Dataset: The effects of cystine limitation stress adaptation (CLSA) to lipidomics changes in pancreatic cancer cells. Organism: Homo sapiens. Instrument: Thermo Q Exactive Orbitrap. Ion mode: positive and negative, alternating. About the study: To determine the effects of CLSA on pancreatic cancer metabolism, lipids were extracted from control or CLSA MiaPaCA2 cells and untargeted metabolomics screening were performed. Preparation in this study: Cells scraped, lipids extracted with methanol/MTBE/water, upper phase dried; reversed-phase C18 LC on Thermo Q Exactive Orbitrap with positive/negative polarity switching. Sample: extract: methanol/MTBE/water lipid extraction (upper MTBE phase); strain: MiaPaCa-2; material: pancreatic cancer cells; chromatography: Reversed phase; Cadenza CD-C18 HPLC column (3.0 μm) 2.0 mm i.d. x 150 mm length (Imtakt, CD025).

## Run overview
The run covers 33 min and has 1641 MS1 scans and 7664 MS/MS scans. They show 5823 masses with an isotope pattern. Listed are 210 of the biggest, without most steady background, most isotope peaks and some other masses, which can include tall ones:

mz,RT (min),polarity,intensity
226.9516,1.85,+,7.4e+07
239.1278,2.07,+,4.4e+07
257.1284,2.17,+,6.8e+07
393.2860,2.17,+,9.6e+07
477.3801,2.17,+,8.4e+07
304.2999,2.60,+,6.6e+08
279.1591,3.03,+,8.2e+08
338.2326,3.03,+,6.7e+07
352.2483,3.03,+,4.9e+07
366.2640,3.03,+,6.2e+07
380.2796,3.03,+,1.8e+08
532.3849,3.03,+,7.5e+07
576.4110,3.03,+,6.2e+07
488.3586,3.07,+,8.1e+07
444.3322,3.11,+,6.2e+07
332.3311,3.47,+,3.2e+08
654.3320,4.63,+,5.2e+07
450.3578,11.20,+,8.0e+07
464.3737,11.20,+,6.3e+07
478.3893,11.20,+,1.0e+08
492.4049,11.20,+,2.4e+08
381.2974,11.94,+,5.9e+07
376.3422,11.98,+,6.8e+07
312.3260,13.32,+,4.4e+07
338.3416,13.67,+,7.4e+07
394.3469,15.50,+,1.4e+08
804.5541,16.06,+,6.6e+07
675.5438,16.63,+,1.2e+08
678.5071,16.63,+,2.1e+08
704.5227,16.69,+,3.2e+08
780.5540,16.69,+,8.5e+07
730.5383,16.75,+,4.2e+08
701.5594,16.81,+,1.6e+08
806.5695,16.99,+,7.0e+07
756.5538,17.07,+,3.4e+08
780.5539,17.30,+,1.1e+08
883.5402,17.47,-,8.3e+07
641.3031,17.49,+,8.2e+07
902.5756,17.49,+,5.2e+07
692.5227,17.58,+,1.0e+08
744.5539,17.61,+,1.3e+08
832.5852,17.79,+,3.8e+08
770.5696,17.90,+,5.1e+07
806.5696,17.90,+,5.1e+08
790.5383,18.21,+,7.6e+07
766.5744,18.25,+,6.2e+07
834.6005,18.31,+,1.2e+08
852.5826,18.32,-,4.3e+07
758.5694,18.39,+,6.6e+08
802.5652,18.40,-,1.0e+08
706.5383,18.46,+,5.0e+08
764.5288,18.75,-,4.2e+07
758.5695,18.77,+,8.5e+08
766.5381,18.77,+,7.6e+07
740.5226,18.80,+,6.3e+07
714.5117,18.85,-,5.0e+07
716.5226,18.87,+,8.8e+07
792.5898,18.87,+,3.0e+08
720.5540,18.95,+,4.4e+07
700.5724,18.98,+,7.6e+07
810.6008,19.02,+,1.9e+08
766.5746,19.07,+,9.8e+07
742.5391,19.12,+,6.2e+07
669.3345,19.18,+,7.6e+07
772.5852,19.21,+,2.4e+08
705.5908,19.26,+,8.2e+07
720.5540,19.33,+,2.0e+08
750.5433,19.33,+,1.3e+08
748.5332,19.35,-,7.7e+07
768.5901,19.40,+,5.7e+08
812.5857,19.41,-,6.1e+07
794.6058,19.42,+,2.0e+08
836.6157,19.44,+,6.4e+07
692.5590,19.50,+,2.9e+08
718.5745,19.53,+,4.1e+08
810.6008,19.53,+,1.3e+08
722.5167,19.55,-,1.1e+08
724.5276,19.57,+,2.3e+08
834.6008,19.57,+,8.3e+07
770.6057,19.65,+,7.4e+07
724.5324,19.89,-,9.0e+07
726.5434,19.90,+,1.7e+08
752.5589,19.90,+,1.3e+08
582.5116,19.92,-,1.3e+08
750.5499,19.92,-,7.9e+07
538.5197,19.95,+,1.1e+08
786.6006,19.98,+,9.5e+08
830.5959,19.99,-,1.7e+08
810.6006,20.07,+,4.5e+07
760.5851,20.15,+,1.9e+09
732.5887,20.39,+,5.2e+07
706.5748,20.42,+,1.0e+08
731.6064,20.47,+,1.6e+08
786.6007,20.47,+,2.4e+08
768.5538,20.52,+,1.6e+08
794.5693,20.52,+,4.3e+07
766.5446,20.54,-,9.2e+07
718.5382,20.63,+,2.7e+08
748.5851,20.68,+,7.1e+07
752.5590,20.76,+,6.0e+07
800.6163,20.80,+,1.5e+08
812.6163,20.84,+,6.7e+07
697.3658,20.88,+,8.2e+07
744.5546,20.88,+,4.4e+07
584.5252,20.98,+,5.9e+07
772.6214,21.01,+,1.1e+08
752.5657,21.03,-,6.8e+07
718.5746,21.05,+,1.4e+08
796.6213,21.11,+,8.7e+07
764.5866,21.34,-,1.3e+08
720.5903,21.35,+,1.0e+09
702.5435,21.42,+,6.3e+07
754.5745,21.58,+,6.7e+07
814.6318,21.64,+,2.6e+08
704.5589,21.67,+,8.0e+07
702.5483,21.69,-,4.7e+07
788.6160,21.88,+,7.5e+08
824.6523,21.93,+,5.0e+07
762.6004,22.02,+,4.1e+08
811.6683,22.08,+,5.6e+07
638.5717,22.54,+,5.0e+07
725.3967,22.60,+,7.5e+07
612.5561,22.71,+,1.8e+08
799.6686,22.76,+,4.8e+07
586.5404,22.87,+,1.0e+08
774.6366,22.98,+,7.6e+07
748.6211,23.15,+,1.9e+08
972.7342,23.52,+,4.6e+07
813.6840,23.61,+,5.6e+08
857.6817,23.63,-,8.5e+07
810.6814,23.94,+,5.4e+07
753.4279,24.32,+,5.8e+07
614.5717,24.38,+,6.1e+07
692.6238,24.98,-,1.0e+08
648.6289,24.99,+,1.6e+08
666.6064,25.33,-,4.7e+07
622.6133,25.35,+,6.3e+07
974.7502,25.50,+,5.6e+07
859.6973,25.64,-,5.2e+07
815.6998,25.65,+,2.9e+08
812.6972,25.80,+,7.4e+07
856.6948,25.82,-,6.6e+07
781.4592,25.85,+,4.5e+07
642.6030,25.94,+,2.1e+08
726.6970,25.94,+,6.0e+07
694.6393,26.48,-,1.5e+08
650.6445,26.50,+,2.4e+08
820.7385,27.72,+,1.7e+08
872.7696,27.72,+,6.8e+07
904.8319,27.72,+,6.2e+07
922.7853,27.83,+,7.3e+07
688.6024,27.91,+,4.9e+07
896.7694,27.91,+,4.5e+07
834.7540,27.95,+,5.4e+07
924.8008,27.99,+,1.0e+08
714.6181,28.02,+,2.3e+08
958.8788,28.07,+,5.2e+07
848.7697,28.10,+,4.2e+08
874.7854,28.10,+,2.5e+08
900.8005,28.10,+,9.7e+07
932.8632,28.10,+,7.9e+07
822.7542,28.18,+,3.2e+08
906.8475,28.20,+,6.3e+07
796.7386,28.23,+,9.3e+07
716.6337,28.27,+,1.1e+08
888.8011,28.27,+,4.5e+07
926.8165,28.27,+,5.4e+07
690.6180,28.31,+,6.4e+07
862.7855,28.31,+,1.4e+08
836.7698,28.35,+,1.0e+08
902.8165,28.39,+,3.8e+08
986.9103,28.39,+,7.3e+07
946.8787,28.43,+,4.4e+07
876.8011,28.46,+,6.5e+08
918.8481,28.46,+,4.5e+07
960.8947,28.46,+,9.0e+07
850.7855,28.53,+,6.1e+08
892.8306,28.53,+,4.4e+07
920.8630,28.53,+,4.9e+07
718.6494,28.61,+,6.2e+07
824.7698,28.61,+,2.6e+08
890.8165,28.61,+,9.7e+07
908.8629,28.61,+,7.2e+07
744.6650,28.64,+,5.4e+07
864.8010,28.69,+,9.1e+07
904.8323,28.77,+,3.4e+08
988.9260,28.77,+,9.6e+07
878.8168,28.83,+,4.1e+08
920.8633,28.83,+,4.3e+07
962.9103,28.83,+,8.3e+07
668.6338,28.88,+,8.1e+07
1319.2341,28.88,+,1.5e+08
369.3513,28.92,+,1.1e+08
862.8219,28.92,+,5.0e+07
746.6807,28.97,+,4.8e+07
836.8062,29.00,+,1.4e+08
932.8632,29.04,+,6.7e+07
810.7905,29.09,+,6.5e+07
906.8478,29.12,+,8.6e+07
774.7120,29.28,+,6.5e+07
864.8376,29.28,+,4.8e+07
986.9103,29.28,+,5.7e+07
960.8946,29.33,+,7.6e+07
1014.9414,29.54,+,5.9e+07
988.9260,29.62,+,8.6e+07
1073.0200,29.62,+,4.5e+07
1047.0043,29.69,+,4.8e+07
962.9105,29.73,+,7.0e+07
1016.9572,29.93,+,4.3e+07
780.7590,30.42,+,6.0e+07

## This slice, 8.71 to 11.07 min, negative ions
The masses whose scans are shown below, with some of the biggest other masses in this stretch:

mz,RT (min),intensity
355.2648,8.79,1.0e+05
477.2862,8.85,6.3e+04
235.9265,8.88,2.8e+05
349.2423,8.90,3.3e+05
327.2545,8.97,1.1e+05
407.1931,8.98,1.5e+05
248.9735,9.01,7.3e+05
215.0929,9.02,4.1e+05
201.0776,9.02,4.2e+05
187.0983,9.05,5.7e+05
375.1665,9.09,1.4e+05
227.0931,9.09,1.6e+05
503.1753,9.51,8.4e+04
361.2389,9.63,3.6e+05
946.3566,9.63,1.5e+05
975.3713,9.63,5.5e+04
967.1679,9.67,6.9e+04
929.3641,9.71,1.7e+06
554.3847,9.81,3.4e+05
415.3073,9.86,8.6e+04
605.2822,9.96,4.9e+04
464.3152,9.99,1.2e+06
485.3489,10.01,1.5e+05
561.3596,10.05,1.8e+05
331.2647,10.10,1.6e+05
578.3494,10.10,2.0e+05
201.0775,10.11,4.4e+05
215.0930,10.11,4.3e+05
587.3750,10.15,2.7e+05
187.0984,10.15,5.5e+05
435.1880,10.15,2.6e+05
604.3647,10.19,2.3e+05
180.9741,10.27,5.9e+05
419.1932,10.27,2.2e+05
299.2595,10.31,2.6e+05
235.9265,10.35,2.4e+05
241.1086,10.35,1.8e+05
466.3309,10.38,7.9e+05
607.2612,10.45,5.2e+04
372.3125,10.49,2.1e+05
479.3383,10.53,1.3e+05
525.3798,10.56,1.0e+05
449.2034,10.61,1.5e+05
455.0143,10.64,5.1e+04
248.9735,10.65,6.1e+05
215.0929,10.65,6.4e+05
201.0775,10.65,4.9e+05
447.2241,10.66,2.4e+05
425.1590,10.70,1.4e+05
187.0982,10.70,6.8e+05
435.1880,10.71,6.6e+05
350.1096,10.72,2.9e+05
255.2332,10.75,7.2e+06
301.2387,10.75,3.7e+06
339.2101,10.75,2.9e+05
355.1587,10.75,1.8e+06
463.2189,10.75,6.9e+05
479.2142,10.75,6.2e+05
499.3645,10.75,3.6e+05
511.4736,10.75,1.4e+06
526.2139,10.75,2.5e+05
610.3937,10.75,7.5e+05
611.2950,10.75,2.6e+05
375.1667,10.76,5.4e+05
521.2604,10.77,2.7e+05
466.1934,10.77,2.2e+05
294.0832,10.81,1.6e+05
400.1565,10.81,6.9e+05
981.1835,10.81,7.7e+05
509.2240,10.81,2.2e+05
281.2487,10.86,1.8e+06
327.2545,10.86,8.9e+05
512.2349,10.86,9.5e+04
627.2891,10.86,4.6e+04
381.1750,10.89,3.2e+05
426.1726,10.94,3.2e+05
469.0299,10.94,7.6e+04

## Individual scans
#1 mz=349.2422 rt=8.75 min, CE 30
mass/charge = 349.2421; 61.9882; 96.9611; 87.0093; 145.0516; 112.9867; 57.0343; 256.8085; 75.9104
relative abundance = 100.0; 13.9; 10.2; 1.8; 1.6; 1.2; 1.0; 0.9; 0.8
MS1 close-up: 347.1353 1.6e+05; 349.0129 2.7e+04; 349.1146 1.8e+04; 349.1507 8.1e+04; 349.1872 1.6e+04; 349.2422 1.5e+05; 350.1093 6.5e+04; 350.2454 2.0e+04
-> Small ions: 87.0093 C3H3O3-, 57.0343 C3H5O-. Formula: undetermined. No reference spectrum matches.

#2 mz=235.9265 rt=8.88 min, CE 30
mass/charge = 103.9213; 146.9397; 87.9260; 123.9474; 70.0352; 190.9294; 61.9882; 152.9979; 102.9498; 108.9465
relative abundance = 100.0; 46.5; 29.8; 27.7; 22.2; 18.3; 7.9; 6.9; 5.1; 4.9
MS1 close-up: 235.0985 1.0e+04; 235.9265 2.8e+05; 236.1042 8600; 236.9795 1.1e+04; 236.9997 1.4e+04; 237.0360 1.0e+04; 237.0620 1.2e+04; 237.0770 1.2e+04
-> Likely inorganic or metal-containing ion. Confidence 0.80.

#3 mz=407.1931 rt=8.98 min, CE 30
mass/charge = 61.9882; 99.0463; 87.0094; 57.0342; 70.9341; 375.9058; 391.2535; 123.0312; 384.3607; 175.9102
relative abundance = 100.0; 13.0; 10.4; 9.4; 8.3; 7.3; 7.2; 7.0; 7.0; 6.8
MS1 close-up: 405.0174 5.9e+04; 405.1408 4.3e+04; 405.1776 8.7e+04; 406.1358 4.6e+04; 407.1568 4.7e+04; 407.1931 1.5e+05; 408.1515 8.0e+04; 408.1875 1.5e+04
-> Small ions: 87.0094 C3H3O3-, 57.0342 C3H5O-. Ranked ion formulas (unconfirmed): C19H27N4O6- 0.14. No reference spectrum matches.

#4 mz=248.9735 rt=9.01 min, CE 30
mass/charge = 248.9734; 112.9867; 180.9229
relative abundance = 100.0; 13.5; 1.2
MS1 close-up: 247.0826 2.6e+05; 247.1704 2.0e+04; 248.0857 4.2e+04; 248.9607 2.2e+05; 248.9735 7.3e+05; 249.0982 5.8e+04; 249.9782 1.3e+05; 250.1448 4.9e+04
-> Likely inorganic or metal-containing ion. Confidence 0.80.

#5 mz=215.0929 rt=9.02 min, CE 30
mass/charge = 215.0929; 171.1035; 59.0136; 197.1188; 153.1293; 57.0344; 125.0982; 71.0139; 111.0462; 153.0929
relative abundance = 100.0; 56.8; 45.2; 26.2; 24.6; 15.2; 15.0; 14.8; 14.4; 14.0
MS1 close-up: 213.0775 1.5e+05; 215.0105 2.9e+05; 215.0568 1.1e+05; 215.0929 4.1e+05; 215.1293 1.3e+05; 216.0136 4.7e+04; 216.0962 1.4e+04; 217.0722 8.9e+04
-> Ion formula probably C10H15O5-. Confidence 0.84. The spectrum may be mixed.
Peak formulas, by exact mass:
  57.0344: C3H5O-
  59.0136: C2H3O2-
  71.0139: C3H3O2-
  111.0462: C6H7O2-
  125.0982: C8H13O-
  153.0929: C9H13O2-
  171.1035: C9H15O3-
  215.0929: precursor

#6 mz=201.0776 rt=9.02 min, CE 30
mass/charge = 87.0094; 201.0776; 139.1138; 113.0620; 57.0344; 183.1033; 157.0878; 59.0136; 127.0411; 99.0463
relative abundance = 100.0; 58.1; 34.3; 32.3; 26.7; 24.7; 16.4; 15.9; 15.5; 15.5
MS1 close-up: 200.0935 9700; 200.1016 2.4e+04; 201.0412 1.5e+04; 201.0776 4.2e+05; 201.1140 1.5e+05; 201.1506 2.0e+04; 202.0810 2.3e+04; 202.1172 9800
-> Ion formula probably C9H13O5-. Confidence 0.85.
Peak formulas, by exact mass:
  57.0344: C3H5O-
  59.0136: C2H3O2-
  87.0094: C3H3O3-
  127.0411: C6H7O3-
  157.0878: C8H13O3-
  201.0776: precursor

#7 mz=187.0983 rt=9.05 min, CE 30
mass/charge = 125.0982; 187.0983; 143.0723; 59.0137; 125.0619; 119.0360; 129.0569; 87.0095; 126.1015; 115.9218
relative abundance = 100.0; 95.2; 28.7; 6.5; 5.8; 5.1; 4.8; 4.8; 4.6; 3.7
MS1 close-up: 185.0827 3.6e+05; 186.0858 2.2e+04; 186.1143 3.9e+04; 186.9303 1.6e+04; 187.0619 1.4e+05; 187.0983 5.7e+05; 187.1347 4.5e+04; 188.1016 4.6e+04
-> Ion formula probably C9H15O4-. The call may need more than this one scan. Confidence 0.70.
Peak formulas, by exact mass:
  59.0137: C2H3O2-
  87.0095: C3H3O3-
  119.0360: C4H7O4-
  125.0619: C7H9O2-
  125.0982: C8H13O-
  143.0723: C7H11O3-
  187.0983: precursor

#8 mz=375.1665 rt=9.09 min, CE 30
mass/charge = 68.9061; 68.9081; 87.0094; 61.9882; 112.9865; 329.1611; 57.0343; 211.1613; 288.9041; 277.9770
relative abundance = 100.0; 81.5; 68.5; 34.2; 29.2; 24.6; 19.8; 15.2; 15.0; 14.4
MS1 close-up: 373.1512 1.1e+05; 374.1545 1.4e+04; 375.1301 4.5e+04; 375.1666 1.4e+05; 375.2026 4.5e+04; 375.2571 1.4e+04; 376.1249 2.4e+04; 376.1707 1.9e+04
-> Losses from the precursor: CH2O2 to 329.1611. Small ions: 87.0094 C3H3O3-, 57.0343 C3H5O-. Formula: undetermined. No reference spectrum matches.

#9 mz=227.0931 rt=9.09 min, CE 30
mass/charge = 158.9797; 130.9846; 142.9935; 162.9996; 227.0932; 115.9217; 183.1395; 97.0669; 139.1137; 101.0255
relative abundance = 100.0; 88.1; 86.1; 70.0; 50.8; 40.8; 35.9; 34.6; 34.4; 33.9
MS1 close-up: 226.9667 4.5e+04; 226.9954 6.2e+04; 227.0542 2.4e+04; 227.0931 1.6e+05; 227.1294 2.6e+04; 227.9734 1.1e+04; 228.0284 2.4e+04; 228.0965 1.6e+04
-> Ion formula probably C11H15O5-. Another ion of the same compound would help confirm this. Some main peaks are unassigned, so the spectrum may be mixed. The spectrum may be mixed.

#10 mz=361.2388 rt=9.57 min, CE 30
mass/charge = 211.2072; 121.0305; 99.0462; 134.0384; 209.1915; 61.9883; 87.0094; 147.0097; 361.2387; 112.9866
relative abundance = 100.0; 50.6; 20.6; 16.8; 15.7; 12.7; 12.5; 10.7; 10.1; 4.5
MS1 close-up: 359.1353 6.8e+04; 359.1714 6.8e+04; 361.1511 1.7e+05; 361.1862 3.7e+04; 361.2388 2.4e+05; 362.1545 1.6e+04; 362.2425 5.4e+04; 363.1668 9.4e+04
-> The ion is C22H33O4-. Confidence 0.96. Likely class: Benzene and substituted derivatives.
Peak formulas, by exact mass:
  87.0094: C3H3O3-
  99.0462: C5H7O2-
  121.0305: C7H5O2-
  134.0384: C8H6O2-•
  209.1915: C14H25O-
  211.2072: C14H27O-
  361.2387: precursor

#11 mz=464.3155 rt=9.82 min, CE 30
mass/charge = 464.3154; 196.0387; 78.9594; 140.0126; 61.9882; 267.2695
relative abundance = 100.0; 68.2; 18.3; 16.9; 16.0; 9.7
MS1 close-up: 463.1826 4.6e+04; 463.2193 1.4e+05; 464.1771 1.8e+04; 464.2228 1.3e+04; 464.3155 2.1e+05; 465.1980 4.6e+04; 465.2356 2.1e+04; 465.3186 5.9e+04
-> The ion is C23H47NO6P-. Confidence 1.00.
Peak formulas, by exact mass:
  78.9594: O3P-
  140.0126: C2H7NO4P-
  196.0387: C5H11NO5P-
  267.2695: C18H35O-
  464.3154: precursor

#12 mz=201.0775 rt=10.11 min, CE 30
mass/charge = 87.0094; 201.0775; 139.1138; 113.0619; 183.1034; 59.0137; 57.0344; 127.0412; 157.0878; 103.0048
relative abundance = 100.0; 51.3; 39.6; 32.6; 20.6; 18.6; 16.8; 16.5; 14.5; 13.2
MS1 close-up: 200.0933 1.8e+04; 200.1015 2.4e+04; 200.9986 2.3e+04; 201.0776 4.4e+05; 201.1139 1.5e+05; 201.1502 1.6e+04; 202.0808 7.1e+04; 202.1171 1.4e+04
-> Ion formula probably C9H13O5-. Confidence 0.85.
Peak formulas, by exact mass:
  57.0344: C3H5O-
  59.0137: C2H3O2-
  87.0094: C3H3O3-
  157.0878: C8H13O3-
  201.0775: precursor

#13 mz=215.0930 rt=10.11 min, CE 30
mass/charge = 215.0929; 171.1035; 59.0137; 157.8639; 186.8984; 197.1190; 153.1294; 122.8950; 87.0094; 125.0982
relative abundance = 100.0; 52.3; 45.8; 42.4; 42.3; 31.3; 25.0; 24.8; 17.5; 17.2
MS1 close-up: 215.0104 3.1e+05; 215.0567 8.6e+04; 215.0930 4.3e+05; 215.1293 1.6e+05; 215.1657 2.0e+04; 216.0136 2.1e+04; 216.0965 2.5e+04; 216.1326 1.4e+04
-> Ion formula probably C10H15O5-. The call may need more than this one scan. Confidence 0.70. The spectrum may be mixed.
Peak formulas, by exact mass:
  59.0137: C2H3O2-
  87.0094: C3H3O3-
  125.0982: C8H13O-
  171.1035: C9H15O3-
  215.0929: precursor

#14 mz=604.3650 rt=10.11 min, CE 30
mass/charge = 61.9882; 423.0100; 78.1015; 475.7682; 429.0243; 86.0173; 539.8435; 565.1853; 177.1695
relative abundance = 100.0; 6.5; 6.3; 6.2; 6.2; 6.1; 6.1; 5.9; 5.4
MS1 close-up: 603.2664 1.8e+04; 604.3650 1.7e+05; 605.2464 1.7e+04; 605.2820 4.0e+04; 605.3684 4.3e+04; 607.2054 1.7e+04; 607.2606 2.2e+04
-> Ranked ion formulas (unconfirmed): C37H50NO6- 0.26; C30H55NO9P- 0.17. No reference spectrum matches.

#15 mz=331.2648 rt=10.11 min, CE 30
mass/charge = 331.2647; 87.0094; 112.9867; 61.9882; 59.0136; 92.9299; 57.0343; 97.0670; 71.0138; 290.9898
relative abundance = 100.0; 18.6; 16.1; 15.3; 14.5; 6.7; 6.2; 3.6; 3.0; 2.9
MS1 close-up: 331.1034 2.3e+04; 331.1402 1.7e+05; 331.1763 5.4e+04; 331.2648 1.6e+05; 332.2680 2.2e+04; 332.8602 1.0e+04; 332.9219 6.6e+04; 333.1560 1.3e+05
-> The ion is C22H35O2-. The spectrum may be mixed.

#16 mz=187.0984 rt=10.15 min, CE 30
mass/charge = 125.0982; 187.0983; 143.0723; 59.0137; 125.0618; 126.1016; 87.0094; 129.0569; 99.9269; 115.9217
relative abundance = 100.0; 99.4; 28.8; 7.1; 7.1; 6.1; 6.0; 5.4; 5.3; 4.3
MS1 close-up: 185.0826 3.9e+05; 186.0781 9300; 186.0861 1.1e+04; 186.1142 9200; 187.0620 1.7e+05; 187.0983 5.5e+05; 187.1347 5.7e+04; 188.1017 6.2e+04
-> Ion formula probably C9H15O4-. The call may need more than this one scan. Confidence 0.67.
Peak formulas, by exact mass:
  59.0137: C2H3O2-
  87.0094: C3H3O3-
  125.0618: C7H9O2-
  125.0982: C8H13O-
  143.0723: C7H11O3-
  187.0983: precursor

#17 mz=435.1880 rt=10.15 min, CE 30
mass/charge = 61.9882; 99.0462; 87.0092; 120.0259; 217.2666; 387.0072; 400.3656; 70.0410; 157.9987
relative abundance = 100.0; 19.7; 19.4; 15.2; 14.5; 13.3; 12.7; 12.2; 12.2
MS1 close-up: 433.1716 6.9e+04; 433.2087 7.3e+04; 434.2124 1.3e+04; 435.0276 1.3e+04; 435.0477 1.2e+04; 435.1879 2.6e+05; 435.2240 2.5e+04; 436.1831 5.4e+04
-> Small ions: 87.0092 C3H3O3-, 70.0410 C2H4N3-. Formula: undetermined. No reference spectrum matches.

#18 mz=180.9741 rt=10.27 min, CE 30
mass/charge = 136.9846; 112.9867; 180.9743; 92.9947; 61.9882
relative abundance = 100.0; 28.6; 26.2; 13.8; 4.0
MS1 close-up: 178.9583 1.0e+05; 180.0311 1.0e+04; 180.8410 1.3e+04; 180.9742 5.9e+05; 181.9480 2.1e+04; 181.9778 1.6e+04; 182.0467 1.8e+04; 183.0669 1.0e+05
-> Likely inorganic or metal-containing ion. Confidence 0.80.

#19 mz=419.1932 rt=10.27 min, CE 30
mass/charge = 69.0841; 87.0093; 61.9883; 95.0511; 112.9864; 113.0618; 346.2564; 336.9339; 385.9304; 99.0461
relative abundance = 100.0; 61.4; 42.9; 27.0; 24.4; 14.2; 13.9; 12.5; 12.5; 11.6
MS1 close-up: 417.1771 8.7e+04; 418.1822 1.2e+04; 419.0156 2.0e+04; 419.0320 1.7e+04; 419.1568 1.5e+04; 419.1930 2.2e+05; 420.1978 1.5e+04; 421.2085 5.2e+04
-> Small ions: 95.0511 C6H7O-, 87.0093 C3H3O3-. Formula: undetermined. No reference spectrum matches.

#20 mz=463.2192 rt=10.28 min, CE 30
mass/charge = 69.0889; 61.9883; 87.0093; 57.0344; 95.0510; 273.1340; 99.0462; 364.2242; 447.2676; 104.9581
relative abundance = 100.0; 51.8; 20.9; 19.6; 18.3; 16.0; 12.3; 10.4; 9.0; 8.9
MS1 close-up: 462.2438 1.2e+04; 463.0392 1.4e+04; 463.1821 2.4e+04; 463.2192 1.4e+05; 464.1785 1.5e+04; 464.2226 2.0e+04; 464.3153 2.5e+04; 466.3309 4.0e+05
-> Small ions: 95.0510 C6H7O-, 87.0093 C3H3O3-, 57.0344 C3H5O-. Formula: undetermined. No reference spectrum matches.

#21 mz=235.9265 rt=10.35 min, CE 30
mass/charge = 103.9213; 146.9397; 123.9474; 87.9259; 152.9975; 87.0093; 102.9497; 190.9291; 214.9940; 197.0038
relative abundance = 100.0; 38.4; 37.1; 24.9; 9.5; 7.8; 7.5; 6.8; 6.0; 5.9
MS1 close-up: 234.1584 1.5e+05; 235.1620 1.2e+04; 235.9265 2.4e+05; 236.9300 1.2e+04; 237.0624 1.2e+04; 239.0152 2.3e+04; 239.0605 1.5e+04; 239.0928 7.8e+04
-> Likely inorganic or metal-containing ion. Confidence 0.80.

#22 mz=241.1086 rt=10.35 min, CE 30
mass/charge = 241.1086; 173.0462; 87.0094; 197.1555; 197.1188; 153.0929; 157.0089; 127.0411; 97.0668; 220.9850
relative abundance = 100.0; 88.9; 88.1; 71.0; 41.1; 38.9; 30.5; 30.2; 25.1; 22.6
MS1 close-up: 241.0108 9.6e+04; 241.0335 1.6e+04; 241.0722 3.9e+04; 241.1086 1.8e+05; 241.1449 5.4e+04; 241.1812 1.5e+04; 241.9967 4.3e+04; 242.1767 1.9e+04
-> Ion formula probably C12H17O5-. Another ion of the same compound would help confirm this. Confidence 0.63. The spectrum may be mixed.
Peak formulas, by exact mass:
  87.0094: C3H3O3-
  97.0668: C6H9O-
  127.0411: C6H7O3-
  153.0929: C9H13O2-
  173.0462: C7H9O5-
  197.1188: C11H17O3-
  241.1086: precursor

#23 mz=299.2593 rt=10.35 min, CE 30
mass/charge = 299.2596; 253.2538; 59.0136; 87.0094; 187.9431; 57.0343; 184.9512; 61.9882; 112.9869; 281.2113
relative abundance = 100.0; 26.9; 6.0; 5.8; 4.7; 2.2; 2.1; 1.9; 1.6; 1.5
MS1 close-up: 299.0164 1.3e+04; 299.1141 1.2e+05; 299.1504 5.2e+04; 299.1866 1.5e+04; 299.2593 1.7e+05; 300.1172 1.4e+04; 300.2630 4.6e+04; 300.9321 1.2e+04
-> The ion is C18H35O3-. Confidence 0.99. Likely class: Fatty Acyls.
Peak formulas, by exact mass:
  57.0343: C3H5O-
  59.0136: C2H3O2-
  87.0094: C3H3O3-
  253.2538: C17H33O-
  299.2596: precursor

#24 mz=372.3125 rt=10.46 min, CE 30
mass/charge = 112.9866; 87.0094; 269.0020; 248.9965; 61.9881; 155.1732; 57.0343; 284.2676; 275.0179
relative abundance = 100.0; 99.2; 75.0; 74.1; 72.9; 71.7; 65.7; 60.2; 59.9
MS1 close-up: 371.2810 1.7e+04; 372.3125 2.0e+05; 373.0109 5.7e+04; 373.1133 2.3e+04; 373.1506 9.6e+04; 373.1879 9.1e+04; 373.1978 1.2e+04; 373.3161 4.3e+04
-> Ion formula probably C21H42NO4-. Some main peaks are unassigned, so the spectrum may be mixed.

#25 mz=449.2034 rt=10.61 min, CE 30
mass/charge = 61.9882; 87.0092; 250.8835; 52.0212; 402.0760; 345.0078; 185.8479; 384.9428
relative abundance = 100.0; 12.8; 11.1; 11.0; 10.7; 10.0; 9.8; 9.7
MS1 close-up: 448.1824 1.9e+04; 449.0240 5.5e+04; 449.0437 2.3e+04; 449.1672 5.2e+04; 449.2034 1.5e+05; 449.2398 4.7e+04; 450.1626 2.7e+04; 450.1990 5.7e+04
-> Ion formula probably C20H33O11-. Another ion of the same compound would help confirm this. Some main peaks are unassigned, so the spectrum may be mixed. The spectrum may be mixed.

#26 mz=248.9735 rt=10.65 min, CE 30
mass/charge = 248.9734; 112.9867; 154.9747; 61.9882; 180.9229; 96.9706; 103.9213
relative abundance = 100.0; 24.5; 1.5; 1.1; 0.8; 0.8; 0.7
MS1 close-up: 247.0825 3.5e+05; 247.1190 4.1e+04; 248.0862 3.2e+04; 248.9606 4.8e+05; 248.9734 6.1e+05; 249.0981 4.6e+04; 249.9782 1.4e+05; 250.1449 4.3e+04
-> Likely inorganic or metal-containing ion. Confidence 0.65.

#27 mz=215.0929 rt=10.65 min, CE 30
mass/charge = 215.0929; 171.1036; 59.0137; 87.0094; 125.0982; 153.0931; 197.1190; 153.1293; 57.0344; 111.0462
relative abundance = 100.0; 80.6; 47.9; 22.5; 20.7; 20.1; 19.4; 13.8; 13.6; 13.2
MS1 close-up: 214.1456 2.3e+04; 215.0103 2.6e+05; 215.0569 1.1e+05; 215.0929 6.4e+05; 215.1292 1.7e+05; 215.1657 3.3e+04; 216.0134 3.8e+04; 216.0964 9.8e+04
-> Ion formula probably C10H15O5-. The call may need more than this one scan. Confidence 0.70.
Peak formulas, by exact mass:
  57.0344: C3H5O-
  59.0137: C2H3O2-
  87.0094: C3H3O3-
  111.0462: C6H7O2-
  125.0982: C8H13O-
  153.0931: C9H13O2-
  171.1036: C9H15O3-
  215.0929: precursor

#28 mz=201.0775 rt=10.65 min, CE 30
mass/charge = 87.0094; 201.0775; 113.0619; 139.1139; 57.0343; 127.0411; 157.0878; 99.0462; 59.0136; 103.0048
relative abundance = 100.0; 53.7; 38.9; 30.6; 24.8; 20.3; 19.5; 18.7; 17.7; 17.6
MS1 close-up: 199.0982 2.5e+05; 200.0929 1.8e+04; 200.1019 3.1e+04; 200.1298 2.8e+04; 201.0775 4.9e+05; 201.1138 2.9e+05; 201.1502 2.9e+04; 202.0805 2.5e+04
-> Ion formula probably C9H13O5-. Confidence 0.85.
Peak formulas, by exact mass:
  57.0343: C3H5O-
  59.0136: C2H3O2-
  87.0094: C3H3O3-
  99.0462: C5H7O2-
  113.0619: C6H9O2-
  127.0411: C6H7O3-
  157.0878: C8H13O3-
  201.0775: precursor

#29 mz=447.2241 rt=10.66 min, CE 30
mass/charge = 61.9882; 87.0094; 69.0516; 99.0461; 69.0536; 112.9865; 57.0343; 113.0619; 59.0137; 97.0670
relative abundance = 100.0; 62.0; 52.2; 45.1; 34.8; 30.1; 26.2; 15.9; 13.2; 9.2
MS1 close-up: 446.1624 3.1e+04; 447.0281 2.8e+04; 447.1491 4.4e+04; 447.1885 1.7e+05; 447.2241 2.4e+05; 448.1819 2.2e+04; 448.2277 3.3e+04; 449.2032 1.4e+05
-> Ion formula probably C21H35O10-. A better scan would help confirm this. Some main peaks are unassigned, so the spectrum may be mixed.

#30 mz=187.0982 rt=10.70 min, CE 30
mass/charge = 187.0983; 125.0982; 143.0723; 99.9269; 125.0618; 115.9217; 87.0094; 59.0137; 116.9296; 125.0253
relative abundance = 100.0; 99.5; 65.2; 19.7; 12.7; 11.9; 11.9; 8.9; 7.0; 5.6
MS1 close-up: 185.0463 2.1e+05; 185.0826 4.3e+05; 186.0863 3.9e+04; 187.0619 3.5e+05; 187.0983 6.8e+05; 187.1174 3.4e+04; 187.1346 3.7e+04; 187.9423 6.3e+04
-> Ion formula probably C9H15O4-. The call may need more than this one scan. Confidence 0.71.
Peak formulas, by exact mass:
  59.0137: C2H3O2-
  87.0094: C3H3O3-
  125.0253: C6H5O3-
  125.0618: C7H9O2-
  125.0982: C8H13O-
  143.0723: C7H11O3-
  187.0983: precursor

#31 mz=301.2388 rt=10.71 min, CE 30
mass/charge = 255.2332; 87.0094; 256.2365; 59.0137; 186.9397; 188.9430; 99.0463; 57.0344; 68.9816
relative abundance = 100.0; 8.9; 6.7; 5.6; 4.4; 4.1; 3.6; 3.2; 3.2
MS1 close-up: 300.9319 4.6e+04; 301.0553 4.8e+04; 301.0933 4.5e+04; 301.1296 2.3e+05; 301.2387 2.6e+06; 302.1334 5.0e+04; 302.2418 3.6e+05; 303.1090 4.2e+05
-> The ion is C17H33O4-. Confidence 1.00.
Peak formulas, by exact mass:
  59.0137: C2H3O2-
  87.0094: C3H3O3-
  255.2332: C16H31O2-

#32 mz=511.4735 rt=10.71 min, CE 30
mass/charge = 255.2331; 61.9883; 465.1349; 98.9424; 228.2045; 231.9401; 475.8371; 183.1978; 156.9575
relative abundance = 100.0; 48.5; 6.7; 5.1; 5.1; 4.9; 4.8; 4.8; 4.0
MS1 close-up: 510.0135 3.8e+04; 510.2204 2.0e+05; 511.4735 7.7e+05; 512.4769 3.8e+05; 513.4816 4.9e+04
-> Ion formula probably C32H63O4-. Confidence 0.85.
Peak formulas, by exact mass:
  255.2331: C16H31O2-

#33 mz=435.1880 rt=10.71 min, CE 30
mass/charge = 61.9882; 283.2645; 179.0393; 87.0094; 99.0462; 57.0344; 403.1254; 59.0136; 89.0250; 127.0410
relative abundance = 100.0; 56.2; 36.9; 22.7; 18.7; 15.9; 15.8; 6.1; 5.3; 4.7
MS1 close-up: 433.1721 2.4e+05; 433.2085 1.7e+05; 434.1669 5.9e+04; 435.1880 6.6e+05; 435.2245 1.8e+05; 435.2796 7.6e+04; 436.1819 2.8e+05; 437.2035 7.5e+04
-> Ion formula probably C19H31O11-. Another ion of the same compound would help confirm this. Some main peaks are unassigned, so the spectrum may be mixed.

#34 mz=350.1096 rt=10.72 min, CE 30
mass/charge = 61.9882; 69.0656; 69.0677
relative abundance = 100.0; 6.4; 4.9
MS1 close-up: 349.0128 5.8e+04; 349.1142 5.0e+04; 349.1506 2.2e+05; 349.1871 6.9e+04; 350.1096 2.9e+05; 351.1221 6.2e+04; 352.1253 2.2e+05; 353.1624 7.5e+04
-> Ranked ion formulas (unconfirmed): C13H20NO10- 0.73. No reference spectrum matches.

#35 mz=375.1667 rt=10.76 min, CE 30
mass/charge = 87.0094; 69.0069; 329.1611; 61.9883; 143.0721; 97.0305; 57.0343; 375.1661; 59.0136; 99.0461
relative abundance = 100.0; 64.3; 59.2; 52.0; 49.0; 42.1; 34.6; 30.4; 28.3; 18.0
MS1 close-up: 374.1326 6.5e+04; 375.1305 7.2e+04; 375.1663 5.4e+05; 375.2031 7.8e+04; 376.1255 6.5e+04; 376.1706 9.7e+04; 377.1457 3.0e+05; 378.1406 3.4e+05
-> Ion formula probably C17H27O9-. A better scan would help confirm this. Confidence 0.79.
Peak formulas, by exact mass:
  57.0343: C3H5O-
  59.0136: C2H3O2-
  87.0094: C3H3O3-
  97.0305: C5H5O2-
  99.0461: C5H7O2-
  143.0721: C7H11O3-
  329.1611: C16H25O7-
  375.1661: precursor

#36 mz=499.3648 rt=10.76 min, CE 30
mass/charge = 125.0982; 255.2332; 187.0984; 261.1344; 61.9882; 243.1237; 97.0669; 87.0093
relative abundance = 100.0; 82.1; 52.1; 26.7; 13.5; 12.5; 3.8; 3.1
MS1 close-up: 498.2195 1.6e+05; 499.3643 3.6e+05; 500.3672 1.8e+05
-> The ion is C28H51O7-. Confidence 1.00.
Peak formulas, by exact mass:
  125.0982: C8H13O-
  187.0984: C9H15O4-
  243.1237: C12H19O5-
  255.2332: C16H31O2-
  261.1344: C12H21O6-

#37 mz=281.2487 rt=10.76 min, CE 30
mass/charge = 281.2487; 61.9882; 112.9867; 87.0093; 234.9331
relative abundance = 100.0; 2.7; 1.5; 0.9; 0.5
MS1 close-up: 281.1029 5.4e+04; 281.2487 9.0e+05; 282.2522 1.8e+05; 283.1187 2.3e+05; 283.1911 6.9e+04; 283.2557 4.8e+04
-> The ion is C18H33O2-.

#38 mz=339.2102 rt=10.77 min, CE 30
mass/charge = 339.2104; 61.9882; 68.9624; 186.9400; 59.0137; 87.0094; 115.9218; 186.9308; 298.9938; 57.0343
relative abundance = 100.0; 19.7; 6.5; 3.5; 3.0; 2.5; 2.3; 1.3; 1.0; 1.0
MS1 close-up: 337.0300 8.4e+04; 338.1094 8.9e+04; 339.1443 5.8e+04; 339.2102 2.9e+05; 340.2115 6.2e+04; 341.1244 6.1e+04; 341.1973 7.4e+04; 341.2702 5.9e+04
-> Small ions: 87.0094 C3H3O3-, 59.0137 C2H3O2-. Formula: undetermined. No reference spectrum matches.

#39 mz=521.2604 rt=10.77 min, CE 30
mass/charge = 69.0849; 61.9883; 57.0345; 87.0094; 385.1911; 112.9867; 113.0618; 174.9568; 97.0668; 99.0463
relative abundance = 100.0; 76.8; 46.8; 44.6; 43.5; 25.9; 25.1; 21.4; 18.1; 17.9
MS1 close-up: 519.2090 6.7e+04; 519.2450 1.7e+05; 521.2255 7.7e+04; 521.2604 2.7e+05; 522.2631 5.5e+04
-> Small ions: 97.0668 C6H9O-, 87.0094 C3H3O3-, 57.0345 C3H5O-. Formula: undetermined. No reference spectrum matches.

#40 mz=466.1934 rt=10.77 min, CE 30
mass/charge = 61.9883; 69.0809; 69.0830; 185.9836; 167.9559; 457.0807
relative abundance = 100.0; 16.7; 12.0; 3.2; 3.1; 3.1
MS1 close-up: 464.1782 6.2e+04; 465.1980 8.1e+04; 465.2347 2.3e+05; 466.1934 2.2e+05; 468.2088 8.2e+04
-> Ranked ion formulas (unconfirmed): C23H33ClN3O3S- 0.15. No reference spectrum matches.

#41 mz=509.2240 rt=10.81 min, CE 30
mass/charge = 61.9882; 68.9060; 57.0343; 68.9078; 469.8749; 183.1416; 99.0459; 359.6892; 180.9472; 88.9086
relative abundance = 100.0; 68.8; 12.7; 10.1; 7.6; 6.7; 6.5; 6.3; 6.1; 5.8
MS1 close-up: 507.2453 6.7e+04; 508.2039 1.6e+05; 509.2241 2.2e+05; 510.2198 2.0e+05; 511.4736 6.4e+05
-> Small ions: 99.0459 C5H7O2-, 57.0343 C3H5O-. Formula: undetermined. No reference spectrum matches.

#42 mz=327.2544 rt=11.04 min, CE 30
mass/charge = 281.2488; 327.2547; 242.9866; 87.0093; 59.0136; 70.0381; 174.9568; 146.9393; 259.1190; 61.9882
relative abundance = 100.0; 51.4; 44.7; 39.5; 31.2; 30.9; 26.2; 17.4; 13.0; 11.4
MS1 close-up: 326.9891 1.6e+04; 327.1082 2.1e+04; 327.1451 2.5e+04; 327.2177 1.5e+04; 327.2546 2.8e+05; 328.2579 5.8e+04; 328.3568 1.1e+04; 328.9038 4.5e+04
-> The ion is C19H35O4-. Confidence 0.93.
Peak formulas, by exact mass:
  59.0136: C2H3O2-
  87.0093: C3H3O3-
  281.2488: C18H33O2-
  327.2547: precursor

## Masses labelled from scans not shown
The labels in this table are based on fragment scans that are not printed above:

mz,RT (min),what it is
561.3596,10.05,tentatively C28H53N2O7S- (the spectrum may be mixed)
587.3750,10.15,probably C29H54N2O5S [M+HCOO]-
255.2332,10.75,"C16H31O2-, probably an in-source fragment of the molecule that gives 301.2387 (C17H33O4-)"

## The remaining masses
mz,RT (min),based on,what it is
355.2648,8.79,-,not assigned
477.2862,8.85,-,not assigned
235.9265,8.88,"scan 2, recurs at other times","probably an inorganic or metal-containing ion (perhaps background, or a peak's tail)"
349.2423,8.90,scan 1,not assigned
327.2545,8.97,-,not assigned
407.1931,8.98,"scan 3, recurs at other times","not assigned (perhaps background, or a peak's tail)"
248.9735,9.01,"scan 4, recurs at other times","probably an inorganic or metal-containing ion (perhaps background, or a peak's tail)"
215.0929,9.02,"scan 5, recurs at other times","tentatively C10H15O5- (the spectrum may be mixed) (perhaps background, or a peak's tail)"
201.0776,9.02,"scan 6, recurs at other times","tentatively C9H13O5- (perhaps background, or a peak's tail)"
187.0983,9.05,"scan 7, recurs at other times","tentatively C9H15O4- (perhaps background, or a peak's tail)"
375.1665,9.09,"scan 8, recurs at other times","not assigned (perhaps background, or a peak's tail)"
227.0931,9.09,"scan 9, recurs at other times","tentatively C11H15O5- (the spectrum may be mixed) (perhaps background, or a peak's tail)"
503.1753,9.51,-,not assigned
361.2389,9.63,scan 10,C22H33O4-
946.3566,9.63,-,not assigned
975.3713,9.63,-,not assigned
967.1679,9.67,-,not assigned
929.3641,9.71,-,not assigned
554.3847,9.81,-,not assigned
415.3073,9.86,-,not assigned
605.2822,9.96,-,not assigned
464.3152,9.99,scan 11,C23H47NO6P-
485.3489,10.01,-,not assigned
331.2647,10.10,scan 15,probably C22H35O2- (the spectrum may be mixed)
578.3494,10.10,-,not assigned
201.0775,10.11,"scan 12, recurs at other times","tentatively C9H13O5- (perhaps background, or a peak's tail)"
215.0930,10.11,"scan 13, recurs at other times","tentatively C10H15O5- (the spectrum may be mixed) (perhaps background, or a peak's tail)"
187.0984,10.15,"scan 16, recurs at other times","tentatively C9H15O4- (perhaps background, or a peak's tail)"
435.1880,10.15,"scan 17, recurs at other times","not assigned (perhaps background, or a peak's tail)"
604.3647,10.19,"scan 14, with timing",probably [M+NO3]- of the molecule that gives 587.3750 (C29H54N2O5S)
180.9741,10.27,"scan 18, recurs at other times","probably an inorganic or metal-containing ion (perhaps background, or a peak's tail)"
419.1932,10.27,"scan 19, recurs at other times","not assigned (perhaps background, or a peak's tail)"
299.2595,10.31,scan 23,C18H35O3-
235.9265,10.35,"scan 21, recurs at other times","probably an inorganic or metal-containing ion (perhaps background, or a peak's tail)"
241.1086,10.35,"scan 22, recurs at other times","tentatively C12H17O5- (the spectrum may be mixed) (perhaps background, or a peak's tail)"
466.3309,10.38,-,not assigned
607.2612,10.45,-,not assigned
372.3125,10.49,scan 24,tentatively C21H42NO4- (the spectrum may be mixed)
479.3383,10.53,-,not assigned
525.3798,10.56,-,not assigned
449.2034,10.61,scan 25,tentatively C20H33O11- (the spectrum may be mixed)
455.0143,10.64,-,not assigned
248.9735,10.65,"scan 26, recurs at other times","probably an inorganic or metal-containing ion (perhaps background, or a peak's tail)"
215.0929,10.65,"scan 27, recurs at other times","tentatively C10H15O5- (perhaps background, or a peak's tail)"
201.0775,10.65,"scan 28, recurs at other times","tentatively C9H13O5- (perhaps background, or a peak's tail)"
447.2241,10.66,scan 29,tentatively C21H35O10- (the spectrum may be mixed)
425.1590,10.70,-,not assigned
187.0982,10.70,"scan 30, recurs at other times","tentatively C9H15O4- (perhaps background, or a peak's tail)"
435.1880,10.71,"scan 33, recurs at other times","tentatively C19H31O11- (the spectrum may be mixed) (perhaps background, or a peak's tail)"
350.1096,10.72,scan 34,not assigned
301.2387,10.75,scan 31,C17H33O4-
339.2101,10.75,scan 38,not assigned
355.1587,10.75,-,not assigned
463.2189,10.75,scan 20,not assigned
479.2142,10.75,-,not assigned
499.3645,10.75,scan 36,C28H51O7-
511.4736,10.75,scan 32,tentatively C32H63O4-
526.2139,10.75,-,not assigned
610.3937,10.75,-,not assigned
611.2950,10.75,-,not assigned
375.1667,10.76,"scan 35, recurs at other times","tentatively C17H27O9- (perhaps background, or a peak's tail)"
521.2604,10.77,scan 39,not assigned
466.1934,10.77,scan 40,not assigned
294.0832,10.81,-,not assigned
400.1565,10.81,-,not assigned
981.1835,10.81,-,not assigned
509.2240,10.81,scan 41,not assigned
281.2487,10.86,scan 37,probably C18H33O2-
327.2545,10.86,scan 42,C19H35O4-
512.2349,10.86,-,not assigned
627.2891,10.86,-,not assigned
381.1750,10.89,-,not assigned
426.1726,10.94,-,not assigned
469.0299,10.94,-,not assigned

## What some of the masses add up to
- At 10.15 min, 2 masses probably come from one molecule, C29H54N2O5S: 587.3750 [M+HCOO]- and 604.3647 [M+NO3]-.